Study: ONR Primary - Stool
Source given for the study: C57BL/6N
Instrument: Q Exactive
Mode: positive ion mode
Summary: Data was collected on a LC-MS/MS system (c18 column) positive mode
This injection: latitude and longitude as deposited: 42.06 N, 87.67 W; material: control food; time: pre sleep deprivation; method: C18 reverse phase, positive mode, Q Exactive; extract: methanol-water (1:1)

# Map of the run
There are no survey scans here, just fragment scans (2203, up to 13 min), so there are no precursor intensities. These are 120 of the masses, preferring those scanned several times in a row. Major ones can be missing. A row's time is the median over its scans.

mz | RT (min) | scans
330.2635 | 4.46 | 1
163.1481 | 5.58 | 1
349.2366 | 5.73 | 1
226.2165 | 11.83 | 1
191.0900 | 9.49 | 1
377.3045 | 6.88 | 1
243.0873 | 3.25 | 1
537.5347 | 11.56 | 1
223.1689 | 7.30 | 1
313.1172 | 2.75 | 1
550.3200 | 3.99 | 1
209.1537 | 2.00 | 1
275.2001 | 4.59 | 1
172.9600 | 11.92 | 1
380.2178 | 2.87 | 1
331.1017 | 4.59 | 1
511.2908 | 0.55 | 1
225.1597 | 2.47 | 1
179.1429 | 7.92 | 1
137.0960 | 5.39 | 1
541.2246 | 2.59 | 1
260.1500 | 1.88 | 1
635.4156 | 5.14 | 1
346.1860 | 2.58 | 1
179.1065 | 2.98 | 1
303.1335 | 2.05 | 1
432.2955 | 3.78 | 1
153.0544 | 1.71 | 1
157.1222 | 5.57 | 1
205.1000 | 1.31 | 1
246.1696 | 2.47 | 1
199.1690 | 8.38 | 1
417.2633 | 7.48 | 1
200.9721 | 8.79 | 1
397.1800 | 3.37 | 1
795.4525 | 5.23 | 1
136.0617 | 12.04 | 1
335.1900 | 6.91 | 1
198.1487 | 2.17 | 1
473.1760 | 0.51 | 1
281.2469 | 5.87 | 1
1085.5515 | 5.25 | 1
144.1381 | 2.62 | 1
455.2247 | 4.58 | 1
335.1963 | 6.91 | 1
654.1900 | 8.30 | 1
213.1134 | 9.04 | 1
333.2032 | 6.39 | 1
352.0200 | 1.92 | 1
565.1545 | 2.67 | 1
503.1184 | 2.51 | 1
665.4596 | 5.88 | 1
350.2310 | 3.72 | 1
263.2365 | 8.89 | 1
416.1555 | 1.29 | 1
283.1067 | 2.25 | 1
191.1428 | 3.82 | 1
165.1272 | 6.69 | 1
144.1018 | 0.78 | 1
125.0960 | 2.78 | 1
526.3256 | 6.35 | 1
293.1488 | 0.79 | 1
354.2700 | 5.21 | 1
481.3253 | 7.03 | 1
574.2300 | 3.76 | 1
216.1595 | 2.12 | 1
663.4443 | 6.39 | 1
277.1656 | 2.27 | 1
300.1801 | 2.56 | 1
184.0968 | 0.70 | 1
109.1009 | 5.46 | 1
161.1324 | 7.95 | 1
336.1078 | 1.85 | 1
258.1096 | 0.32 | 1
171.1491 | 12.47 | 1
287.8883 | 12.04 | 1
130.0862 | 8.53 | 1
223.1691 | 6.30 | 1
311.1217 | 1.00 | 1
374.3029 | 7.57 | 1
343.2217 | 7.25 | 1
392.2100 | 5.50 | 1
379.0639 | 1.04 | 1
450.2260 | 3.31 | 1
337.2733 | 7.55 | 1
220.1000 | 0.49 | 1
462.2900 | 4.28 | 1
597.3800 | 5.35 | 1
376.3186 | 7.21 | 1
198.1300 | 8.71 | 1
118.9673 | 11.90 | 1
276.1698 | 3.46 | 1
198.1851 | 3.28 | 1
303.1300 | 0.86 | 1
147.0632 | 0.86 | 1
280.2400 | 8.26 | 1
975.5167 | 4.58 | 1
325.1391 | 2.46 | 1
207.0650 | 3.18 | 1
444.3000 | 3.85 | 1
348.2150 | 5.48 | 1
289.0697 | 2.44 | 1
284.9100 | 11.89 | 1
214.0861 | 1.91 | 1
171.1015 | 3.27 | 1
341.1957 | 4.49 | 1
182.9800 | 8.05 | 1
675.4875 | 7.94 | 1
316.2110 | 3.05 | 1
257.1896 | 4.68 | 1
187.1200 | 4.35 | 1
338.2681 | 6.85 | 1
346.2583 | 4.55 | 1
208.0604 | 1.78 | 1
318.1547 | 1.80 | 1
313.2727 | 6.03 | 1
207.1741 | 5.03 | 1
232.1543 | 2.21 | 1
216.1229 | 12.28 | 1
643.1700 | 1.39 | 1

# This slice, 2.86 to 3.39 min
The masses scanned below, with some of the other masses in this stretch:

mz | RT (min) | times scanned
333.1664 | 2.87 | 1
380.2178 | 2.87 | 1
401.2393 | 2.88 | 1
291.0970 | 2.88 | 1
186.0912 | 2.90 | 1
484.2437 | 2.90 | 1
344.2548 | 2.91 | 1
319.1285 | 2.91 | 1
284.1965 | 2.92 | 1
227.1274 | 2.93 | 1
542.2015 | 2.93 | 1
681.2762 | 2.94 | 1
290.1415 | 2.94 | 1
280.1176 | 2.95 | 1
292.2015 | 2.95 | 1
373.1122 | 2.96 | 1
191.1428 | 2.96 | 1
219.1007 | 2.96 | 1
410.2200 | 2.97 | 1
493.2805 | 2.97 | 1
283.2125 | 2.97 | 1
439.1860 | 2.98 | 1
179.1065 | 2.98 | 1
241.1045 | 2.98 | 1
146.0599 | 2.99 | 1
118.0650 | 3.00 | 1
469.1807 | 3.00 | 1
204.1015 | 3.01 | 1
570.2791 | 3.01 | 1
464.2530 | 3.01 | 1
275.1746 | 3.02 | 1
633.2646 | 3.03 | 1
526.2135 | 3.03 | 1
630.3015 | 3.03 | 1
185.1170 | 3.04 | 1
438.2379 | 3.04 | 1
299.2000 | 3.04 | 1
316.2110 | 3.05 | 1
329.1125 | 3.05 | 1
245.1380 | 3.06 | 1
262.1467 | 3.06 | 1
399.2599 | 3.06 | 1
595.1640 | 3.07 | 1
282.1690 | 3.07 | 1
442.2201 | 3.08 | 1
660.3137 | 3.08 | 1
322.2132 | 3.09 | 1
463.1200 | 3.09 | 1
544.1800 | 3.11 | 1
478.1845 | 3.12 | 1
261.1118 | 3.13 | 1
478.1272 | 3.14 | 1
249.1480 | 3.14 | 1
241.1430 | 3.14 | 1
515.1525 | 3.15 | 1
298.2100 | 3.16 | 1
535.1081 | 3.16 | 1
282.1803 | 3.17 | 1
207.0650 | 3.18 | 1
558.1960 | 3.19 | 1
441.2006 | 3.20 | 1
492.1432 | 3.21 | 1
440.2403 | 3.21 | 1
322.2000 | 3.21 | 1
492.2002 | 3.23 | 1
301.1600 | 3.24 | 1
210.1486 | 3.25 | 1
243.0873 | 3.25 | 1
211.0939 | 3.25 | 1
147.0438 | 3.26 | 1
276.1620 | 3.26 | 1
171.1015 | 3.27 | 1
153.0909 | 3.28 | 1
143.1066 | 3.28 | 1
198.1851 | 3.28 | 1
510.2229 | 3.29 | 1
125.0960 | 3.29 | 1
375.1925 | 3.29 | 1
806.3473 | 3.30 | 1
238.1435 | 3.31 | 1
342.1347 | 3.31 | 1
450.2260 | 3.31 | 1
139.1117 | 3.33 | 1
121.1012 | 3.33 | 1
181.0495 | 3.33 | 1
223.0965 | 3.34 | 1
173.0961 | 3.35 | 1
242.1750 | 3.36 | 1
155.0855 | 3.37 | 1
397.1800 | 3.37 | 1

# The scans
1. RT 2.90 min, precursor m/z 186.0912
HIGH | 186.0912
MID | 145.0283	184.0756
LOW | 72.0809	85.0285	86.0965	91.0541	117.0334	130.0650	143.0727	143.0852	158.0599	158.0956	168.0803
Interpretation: Mass differences fit H2O to 168.0803, CO to 158.0956, C2H4 to 158.0599. Fragments with one fitting formula: 143.0852 C11H11+, 130.0650 C9H8N+, 91.0541 C7H7+. Possible markers: 130.0650 (indole methylene).

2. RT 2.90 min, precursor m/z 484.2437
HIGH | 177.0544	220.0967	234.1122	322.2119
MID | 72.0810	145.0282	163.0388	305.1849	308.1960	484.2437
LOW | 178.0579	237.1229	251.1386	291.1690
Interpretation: The ion is C26H34N3O6+. (p = 1.00)

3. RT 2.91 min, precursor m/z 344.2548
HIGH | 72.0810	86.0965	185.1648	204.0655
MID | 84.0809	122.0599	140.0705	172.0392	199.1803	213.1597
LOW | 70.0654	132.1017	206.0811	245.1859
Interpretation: Likely formula C17H33N3O4 ([M+H]+, ion C17H34N3O4+). (p = 0.94). Likely class: Polypeptides.
Chance of each structure for C17H33N3O4 [M+H]+: 0.06 Val-Ile-Ile, CCC(C)C(NC(=O)C(NC(=O)C(N)C(C)C)C(C)CC)C(=O)O; 0.04 Val-Ile-Leu, CCC(C)C(NC(=O)C(N)C(C)C)C(=O)NC(CC(C)C)C(=O)O; 0.03 Val-Leu-Ile, CCC(C)C(NC(=O)C(CC(C)C)NC(=O)C(N)C(C)C)C(=O)O; 0.87 something else

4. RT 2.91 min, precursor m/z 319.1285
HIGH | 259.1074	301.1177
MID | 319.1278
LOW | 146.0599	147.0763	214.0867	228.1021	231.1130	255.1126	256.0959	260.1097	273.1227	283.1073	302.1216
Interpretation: The ion is C16H19N2O5+. (p = 0.99)

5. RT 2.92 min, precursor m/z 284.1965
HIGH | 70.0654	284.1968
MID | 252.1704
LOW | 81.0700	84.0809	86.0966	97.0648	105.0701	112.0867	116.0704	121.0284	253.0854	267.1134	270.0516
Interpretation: Mass differences fit CH4O to 252.1704. Ion formula probably C14H26N3O3+. This ion alone may not settle the call. (p = 0.59)

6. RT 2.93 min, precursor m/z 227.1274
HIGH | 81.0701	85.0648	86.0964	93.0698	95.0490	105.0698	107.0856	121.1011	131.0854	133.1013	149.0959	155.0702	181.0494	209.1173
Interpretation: Mass differences fit H2O to 209.1173, C6H10O4 to 81.0701. Fragments with one fitting formula: 155.0702 C8H11O3+, 149.0959 C10H13O+, 121.1011 C9H13+, 86.0964 C5H12N+, 85.0648 C5H9O+. Possible markers: 86.0964 (leucine or isoleucine immonium).

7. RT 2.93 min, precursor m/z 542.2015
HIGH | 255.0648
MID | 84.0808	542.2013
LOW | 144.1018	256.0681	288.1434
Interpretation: The ion is C28H32NO10+. (p = 0.99) Likely class: Isoflavonoids.

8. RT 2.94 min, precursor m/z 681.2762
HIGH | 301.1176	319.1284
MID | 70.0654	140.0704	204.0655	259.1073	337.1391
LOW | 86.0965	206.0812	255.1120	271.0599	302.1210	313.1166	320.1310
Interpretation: Fragments with one fitting formula: 140.0704 C7H10NO2+, 70.0654 C4H8N+.

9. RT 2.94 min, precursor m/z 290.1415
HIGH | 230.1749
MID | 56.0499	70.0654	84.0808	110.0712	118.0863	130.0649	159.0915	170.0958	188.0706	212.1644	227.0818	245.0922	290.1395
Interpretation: Ion formula probably C16H21ClN3+. This spectrum alone may not be enough to confirm it.

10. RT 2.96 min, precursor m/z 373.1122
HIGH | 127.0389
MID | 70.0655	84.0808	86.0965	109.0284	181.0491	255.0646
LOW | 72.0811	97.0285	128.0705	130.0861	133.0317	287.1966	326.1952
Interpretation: Fragments with one fitting formula: 127.0389 C6H7O3+, 109.0284 C6H5O2+, 86.0965 C5H12N+, 84.0808 C5H10N+, 70.0655 C4H8N+. Possible markers: 86.0965 (leucine or isoleucine immonium), 84.0808 (lysine or pipecolate immonium).

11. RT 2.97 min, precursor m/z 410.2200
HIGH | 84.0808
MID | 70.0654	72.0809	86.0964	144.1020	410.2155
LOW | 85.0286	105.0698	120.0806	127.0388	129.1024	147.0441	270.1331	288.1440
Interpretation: Fragments with one fitting formula: 144.1020 C7H14NO2+, 86.0964 C5H12N+, 84.0808 C5H10N+, 72.0809 C4H10N+, 70.0654 C4H8N+. Possible markers: 86.0964 (leucine or isoleucine immonium), 84.0808 (lysine or pipecolate immonium), 70.0654 (proline immonium).

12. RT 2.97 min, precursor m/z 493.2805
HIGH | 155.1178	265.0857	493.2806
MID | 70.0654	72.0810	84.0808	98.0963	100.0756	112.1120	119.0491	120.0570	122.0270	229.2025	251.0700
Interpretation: Tentatively O=C1C2c3cc(ccc3OC2c2ccc(O)cc2)C2CC(O)=NCCCN1CCCCNCCCN2 or a related isomer (C28H36N4O4, [M+H]+). (p = 0.51).
Chance of each structure for C28H36N4O4 [M+H]+: 0.35 O=C1C2c3cc(ccc3OC2c2ccc(O)cc2)C2CC(O)=NCCCN1CCCCNCCCN2; 0.12 O=C1CC2NCCCNCCCCN(CCCN1)C(=O)C=Cc1ccc(O)c(c1)Oc1ccc2cc1; 0.11 O=C1CC2NCCCNCCCCN(CCCN1)C(=O)C1c3c(cccc32)OC1c1ccc(O)cc1; 0.06 O=C1CC2NCCCCNCCCN(CCCN1)C(=O)C1c3cc2ccc3OC1c1ccc(O)cc1; 0.36 something else

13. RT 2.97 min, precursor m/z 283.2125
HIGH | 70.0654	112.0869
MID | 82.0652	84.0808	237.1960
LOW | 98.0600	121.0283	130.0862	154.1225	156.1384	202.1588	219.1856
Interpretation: Fragments with one fitting formula: 130.0862 C6H12NO2+, 112.0869 C5H10N3+, 84.0808 C5H10N+, 82.0652 C5H8N+, 70.0654 C4H8N+. Possible markers: 84.0808 (lysine or pipecolate immonium), 70.0654 (proline immonium). Ranked ion formulas (unconfirmed): C14H27N4O2+ 0.71. The first would be C14H26N4O2 as [M+H]+.

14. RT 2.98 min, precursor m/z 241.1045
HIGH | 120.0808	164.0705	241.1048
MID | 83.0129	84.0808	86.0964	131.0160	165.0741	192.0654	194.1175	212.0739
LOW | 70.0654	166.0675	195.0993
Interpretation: Fragments with one fitting formula: 120.0808 C8H10N+, 86.0964 C5H12N+, 84.0808 C5H10N+, 70.0654 C4H8N+. Possible markers: 120.0808 (phenylalanine immonium), 86.0964 (leucine or isoleucine immonium), 84.0808 (lysine or pipecolate immonium).

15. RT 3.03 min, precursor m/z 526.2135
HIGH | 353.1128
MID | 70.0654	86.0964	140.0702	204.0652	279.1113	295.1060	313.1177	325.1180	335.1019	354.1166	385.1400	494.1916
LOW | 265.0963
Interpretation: Fragments with one fitting formula: 140.0702 C7H10NO2+, 86.0964 C5H12N+, 70.0654 C4H8N+. Possible markers: 70.0654 (proline immonium).

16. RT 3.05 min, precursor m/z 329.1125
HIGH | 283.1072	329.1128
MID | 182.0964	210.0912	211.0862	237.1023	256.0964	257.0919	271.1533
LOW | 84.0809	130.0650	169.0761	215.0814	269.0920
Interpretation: Likely formula C17H16N2O5 ([M+H]+, ion C17H17N2O5+). (p = 0.83)

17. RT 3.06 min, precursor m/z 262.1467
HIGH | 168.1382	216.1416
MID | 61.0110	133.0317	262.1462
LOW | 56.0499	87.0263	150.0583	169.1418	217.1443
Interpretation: Likely formula C12H23NO3S ([M+H]+, ion C12H24NO3S+). (p = 0.99). Likely class: Carboxylic acids and derivatives.
Chance of each structure for C12H23NO3S [M+H]+: 0.21 CCCCCC(=O)CNC(CCSC)C(=O)O (in silico); 0.79 something else

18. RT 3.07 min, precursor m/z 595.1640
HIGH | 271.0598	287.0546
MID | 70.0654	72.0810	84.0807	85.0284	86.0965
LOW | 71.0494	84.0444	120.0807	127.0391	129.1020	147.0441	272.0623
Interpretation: Mass differences fit C12H20O10 to 271.0598. Fragments with one fitting formula: 86.0965 C5H12N+, 85.0284 C4H5O2+, 84.0807 C5H10N+, 72.0810 C4H10N+, 70.0654 C4H8N+. Possible markers: 70.0654 (proline immonium). Ranked ion formulas (unconfirmed): C21H32N4O14P+ 0.09.

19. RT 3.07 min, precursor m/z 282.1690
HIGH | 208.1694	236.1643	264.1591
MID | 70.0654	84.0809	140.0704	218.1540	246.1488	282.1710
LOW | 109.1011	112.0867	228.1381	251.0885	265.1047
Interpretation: Likely formula C15H23NO4 ([M+H]+, ion C15H24NO4+). (p = 0.83).
Chance of each structure for C15H23NO4 [M+H]+: 0.09 Myxofacycline C, CC(C)CCCCC(=O)c1cc(CCCC(=O)O)no1; 0.07 CCC1C(=O)NC(C=O)(C(O)C2C=CCCC2)C1(C)O; 0.06 Dainic Acid A, CC(C)=CCC=C(C)C1CNC(C(=O)O)C1CC(=O)O; 0.04 CC12OC(=O)C1(CC1CCCCC1)NC(=O)C2CCO (in silico); 0.04 CC=CCCCCC(O)C12NC(=O)C(C)C1(C)OC2=O; 0.70 something else

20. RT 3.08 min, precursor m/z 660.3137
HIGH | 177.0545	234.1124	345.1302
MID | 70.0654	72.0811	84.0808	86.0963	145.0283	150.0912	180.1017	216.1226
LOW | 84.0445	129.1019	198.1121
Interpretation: Likely formula C33H45N3O11 ([M+H]+, ion C33H46N3O11+). (p = 0.94)

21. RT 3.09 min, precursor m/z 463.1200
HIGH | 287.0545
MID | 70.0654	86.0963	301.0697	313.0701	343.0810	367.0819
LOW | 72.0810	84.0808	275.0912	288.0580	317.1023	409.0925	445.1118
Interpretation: Fragments with one fitting formula: 86.0963 C5H12N+, 84.0808 C5H10N+, 72.0810 C4H10N+, 70.0654 C4H8N+.

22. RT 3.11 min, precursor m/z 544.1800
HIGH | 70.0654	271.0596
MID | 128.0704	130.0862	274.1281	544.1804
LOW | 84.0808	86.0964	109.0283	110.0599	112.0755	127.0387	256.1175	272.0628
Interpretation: The ion is C27H30NO11+. (p = 0.97)

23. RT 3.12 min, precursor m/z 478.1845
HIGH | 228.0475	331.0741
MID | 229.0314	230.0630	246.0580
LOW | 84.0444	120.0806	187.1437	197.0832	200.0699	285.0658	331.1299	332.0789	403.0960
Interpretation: Likely formula C19H31N3O9S ([M+H]+, ion C19H32N3O9S+). (p = 0.90). Likely class: Carboxylic acids and derivatives.
Chance of each structure for C19H31N3O9S [M+H]+: 0.06 CCCCCC(=O)CC(SCC(NC(=O)CCC(N)C(=O)O)C(=O)NCC(=O)O)C(=O)O (in silico); 0.04 CCCCCC(=O)C(CC(=O)O)SCC(NC(=O)CCC(N)C(=O)O)C(=O)NCC(=O)O (in silico); 0.90 something else

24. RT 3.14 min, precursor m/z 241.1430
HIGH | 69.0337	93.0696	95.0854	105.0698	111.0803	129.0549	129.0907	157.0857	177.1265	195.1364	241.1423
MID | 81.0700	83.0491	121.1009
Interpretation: Mass differences fit CH2O2 + H2O to 177.1265, C6H10O4 to 95.0854. Fragments with one fitting formula: 157.0857 C8H13O3+, 129.0549 C6H9O3+, 111.0803 C7H11O+, 105.0698 C8H9+, 69.0337 C4H5O+.

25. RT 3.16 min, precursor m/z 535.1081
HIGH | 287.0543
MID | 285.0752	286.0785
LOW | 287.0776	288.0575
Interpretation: The ion is C24H23O14+. (p = 0.98)

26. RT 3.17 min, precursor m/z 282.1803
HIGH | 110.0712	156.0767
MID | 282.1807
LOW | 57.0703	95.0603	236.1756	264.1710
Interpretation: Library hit: CCCCCCCC(=O)NC(Cc1c[nH]cn1)C(=O)O; C14H23N3O3; [M+H]+. Ambiguous: His-C8:0 (CCCCCCCC(=O)NC(Cc1ncc[nH]1)C(=O)O) fits too.

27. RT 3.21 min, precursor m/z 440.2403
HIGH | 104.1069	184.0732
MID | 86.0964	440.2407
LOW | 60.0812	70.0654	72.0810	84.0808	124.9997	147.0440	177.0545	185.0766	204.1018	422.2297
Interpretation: Tentatively the lipid PC 11:0 (C19H38NO8P, [M+H]+). (p = 0.93)

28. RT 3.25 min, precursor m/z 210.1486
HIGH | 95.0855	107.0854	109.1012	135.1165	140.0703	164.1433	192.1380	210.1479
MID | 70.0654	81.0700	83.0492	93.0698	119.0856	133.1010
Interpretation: Ion formula probably C12H20NO2+. This ion alone may not settle the call. (p = 0.88)

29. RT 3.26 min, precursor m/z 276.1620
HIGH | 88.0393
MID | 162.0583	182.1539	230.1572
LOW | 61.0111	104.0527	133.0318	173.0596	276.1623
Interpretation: Precursor ion composition C13H26NO3S+; no structure assigned.

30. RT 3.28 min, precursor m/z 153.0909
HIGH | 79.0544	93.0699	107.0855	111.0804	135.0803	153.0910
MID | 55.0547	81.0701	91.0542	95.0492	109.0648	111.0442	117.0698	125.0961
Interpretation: The ion is C9H13O2+. (p = 1.00)

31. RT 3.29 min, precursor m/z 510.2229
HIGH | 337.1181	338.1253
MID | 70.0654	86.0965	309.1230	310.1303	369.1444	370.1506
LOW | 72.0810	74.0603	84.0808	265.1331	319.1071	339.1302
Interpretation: Fragments with one fitting formula: 86.0965 C5H12N+, 84.0808 C5H10N+, 74.0603 C3H8NO+, 72.0810 C4H10N+, 70.0654 C4H8N+. Ranked ion formulas (unconfirmed): C27H32N3O7+ 0.36.

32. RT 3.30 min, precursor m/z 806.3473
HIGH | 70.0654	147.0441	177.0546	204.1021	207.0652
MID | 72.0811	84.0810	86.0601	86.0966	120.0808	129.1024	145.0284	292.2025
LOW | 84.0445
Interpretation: Likely formula C42H51N3O13 ([M+H]+, ion C42H52N3O13+). (p = 0.84)

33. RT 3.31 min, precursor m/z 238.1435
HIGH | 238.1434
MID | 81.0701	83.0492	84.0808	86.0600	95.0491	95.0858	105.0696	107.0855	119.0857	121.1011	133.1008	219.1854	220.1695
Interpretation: The ion is C13H20NO3+. (p = 0.99)

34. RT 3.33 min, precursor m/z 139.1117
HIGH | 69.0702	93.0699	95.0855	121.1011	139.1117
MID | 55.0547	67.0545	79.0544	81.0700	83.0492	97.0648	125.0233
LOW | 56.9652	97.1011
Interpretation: The ion is C9H15O+. (p = 1.00)

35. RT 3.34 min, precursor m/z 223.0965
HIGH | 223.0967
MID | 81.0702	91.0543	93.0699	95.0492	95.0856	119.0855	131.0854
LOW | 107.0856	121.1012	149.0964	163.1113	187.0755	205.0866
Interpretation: The ion is best explained as C12H15O4+.

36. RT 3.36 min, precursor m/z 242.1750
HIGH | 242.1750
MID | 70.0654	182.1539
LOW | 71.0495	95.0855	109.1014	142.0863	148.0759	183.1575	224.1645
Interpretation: Likely formula C13H23NO3 ([M+H]+, ion C13H24NO3+). (p = 0.75)

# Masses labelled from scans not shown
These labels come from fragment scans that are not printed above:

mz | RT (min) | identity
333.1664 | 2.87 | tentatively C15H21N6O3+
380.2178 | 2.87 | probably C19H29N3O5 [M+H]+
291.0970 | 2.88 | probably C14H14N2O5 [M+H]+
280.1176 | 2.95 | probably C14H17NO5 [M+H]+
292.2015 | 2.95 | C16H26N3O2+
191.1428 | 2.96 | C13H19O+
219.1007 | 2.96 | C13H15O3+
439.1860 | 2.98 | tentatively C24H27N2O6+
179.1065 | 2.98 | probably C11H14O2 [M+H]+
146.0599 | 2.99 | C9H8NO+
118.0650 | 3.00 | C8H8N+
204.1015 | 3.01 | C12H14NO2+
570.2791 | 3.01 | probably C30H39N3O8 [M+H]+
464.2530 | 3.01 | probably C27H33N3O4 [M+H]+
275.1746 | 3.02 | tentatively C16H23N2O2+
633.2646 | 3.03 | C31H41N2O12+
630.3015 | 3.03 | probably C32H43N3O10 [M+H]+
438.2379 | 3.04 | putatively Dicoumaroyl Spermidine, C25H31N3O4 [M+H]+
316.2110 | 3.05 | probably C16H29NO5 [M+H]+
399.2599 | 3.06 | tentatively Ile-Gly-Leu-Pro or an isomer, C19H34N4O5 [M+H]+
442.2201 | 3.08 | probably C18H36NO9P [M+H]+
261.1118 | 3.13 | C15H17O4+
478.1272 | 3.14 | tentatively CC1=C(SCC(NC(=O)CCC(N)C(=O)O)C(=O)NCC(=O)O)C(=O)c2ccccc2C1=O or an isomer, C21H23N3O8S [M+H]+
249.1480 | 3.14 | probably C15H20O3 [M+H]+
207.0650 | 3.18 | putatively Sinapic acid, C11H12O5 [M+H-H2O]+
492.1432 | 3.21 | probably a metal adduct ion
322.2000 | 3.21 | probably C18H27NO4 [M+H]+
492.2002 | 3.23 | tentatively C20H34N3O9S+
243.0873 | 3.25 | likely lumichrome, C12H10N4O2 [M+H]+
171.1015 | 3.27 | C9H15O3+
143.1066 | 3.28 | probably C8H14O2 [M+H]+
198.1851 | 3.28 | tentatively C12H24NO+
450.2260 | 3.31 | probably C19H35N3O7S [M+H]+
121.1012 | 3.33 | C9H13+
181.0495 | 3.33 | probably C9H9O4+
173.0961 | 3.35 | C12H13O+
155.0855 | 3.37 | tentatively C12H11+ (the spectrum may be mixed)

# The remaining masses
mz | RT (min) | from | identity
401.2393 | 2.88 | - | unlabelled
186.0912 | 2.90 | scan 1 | unlabelled
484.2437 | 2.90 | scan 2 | C26H34N3O6+
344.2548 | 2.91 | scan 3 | probably C17H33N3O4 [M+H]+
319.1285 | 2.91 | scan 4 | C16H19N2O5+
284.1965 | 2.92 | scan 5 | tentatively C14H26N3O3+
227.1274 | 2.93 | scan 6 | unlabelled
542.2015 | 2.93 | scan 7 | C28H32NO10+
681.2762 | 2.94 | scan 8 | unlabelled
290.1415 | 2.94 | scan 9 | tentatively C16H21ClN3+
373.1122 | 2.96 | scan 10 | unlabelled
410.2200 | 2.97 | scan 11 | unlabelled
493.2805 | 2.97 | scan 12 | tentatively O=C1C2c3cc(ccc3OC2c2ccc(O)cc2)C2CC(O)=NCCCN1CCCCNCCCN2 or an isomer, C28H36N4O4 [M+H]+
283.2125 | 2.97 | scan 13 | unlabelled
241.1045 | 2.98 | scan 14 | unlabelled
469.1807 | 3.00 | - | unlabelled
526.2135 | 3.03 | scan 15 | unlabelled
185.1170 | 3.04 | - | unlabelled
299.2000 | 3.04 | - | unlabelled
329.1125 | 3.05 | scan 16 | probably C17H16N2O5 [M+H]+
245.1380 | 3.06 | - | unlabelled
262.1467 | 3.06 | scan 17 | probably C12H23NO3S [M+H]+
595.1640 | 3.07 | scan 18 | unlabelled
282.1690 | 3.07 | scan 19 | probably C15H23NO4 [M+H]+
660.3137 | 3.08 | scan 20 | probably C33H45N3O11 [M+H]+
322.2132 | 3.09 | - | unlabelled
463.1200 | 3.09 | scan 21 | unlabelled
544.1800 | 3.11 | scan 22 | C27H30NO11+
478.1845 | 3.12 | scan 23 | probably C19H31N3O9S [M+H]+
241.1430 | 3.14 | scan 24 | unlabelled
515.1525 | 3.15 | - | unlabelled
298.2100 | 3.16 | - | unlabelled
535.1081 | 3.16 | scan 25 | C24H23O14+
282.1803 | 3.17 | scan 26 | putatively CCCCCCCC(=O)NC(Cc1c[nH]cn1)C(=O)O or an isomer, C14H23N3O3 [M+H]+
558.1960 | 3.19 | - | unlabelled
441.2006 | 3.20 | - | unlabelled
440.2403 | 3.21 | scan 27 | tentatively PC 11:0, C19H38NO8P [M+H]+
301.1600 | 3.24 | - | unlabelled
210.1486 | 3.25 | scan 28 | tentatively C12H20NO2+
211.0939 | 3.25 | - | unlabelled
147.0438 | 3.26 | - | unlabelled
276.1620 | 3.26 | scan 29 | C13H26NO3S+
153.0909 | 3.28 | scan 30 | C9H13O2+
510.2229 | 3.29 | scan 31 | unlabelled
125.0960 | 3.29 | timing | probably [M+H-H2O]+ of the molecule that gives 143.1066 (C8H14O2)
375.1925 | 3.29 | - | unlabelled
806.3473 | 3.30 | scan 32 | probably C42H51N3O13 [M+H]+
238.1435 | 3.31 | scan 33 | C13H20NO3+
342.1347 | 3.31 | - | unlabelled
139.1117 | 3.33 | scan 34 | C9H15O+
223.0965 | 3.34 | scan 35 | C12H15O4+
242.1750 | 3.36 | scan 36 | probably C13H23NO3 [M+H]+
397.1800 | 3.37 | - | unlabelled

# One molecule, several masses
- At 3.28 min, 2 masses probably come from one molecule, C8H14O2: 143.1066 [M+H]+ and 125.0960 [M+H-H2O]+.